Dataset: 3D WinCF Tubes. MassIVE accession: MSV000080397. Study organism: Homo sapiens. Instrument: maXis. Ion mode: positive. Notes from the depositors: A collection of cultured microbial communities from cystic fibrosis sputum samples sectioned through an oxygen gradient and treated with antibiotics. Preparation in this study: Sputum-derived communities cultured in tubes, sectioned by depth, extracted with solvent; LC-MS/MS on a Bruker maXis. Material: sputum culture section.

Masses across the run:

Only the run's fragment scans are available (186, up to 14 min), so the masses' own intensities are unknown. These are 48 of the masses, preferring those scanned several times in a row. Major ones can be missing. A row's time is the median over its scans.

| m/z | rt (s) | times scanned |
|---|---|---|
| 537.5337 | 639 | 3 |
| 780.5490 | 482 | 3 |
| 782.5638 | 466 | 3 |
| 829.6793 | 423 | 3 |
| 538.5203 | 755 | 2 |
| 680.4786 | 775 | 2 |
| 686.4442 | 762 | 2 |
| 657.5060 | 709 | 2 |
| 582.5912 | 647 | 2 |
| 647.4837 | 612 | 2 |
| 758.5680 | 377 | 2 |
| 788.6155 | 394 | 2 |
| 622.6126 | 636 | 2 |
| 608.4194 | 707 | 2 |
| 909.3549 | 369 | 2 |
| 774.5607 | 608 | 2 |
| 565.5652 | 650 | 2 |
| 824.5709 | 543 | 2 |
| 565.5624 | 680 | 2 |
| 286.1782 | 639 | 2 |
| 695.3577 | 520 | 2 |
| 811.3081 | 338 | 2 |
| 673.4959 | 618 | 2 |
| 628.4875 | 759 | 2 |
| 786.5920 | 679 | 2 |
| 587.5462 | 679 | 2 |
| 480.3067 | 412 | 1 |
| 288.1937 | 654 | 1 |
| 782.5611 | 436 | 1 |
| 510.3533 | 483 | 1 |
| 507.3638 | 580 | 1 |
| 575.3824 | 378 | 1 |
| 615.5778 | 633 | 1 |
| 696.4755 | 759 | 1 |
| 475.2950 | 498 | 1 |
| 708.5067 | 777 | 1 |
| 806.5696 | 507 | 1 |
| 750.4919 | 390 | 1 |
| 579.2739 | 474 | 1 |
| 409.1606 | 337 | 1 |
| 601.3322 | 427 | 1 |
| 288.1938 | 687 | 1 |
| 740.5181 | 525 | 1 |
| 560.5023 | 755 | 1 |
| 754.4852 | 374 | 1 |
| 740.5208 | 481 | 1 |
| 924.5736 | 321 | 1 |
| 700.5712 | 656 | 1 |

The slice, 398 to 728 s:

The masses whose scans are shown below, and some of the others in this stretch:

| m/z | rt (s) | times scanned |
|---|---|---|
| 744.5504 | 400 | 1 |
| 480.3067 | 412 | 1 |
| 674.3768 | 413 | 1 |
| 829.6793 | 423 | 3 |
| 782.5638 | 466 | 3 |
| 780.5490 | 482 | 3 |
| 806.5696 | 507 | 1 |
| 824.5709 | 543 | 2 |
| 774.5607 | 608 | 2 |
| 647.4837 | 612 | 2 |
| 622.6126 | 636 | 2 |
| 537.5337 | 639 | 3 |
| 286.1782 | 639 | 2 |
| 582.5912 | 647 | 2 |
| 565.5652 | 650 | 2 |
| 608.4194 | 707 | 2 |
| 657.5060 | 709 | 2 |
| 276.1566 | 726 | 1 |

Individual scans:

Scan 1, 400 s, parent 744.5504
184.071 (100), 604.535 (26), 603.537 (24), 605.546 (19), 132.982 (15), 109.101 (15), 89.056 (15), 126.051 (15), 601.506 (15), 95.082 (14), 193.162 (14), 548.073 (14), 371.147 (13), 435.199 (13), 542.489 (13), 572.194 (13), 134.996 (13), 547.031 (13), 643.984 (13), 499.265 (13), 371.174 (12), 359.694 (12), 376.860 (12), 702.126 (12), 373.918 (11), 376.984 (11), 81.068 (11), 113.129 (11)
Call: Ion formula probably C41H79NO8P+.

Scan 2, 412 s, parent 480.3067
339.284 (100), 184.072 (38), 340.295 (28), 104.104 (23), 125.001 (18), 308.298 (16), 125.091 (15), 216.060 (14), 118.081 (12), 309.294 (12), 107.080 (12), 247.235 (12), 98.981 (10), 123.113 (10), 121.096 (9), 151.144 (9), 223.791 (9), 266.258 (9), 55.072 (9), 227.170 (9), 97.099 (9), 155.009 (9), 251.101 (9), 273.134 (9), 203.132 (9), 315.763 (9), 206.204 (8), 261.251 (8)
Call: Ion formula C23H47NO7P+; adduct and structure open.

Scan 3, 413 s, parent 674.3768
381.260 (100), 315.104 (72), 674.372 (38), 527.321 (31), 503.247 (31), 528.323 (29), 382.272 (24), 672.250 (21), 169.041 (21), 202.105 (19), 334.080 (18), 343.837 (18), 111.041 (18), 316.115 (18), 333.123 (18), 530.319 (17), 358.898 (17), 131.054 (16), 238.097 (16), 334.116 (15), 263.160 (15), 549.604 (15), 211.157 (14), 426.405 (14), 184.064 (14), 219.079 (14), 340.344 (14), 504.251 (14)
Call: Ion formula probably C32H58NaO13+. The selected precursor is its M+1 isotope peak.

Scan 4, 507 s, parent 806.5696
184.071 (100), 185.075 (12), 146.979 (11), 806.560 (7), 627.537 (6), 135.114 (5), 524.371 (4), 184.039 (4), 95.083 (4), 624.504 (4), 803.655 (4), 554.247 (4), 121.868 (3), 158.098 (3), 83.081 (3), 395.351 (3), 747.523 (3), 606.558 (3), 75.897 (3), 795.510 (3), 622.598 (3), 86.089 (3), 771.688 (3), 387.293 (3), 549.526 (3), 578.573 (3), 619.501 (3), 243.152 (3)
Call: Likely the lipid PC 38:6 (C46H80NO8P, [M+H]+).
Peak formulas, by exact mass:
627.537 C41H71O4+
806.560 C46H81NO8P+ (precursor)

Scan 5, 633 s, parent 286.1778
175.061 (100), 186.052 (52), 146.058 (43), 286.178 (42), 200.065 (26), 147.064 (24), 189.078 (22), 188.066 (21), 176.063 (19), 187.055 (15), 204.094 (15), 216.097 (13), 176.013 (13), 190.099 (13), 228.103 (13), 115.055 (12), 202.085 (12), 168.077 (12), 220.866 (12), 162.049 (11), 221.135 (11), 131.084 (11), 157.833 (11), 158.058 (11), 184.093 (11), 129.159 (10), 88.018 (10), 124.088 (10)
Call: Ion formula probably C18H24NO2+. A better scan would help confirm this. Much of the strong signal is not assigned to this ion.

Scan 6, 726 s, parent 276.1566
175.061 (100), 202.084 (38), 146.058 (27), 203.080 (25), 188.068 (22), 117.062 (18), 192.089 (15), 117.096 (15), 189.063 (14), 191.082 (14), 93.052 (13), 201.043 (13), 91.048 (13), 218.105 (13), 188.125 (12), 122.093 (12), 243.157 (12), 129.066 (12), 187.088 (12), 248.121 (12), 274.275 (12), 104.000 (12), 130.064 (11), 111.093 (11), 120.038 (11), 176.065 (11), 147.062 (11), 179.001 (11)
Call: Ion formula probably C16H22NO3+. A better scan would help confirm this. Much of the strong signal is not assigned to this ion.

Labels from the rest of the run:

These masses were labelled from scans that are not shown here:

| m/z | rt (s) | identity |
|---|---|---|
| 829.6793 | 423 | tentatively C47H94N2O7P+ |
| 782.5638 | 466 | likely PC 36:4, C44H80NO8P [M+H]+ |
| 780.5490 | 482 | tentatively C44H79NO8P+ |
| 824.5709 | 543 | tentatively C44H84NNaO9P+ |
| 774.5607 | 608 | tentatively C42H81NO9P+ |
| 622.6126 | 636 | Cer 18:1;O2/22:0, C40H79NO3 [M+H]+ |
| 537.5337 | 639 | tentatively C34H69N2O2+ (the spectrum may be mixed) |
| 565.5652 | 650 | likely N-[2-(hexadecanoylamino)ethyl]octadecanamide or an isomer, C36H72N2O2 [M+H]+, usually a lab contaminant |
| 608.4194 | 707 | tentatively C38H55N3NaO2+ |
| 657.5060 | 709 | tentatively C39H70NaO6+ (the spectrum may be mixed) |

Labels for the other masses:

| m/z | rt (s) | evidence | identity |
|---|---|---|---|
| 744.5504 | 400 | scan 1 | tentatively C41H79NO8P+ |
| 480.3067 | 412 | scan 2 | probably C23H47NO7P+ |
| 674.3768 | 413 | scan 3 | perhaps an isotope peak of C32H58NaO13+ |
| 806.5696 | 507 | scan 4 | likely PC 38:6, C46H80NO8P [M+H]+ |
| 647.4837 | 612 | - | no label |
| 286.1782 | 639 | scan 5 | tentatively C18H24NO2+ (the spectrum may be mixed) |
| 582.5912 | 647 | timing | probably [M+NH4]+ of the molecule that gives 565.5652 (likely N-[2-(hexadecanoylamino)ethyl]octadecanamide or an isomer), usually a lab contaminant |
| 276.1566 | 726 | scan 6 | tentatively C16H22NO3+ (the spectrum may be mixed) |

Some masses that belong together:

- At 650 s, 2 masses probably come from one molecule, likely N-[2-(hexadecanoylamino)ethyl]octadecanamide or an isomer (C36H72N2O2), usually a lab contaminant: 565.5652 [M+H]+ and 582.5912 [M+NH4]+.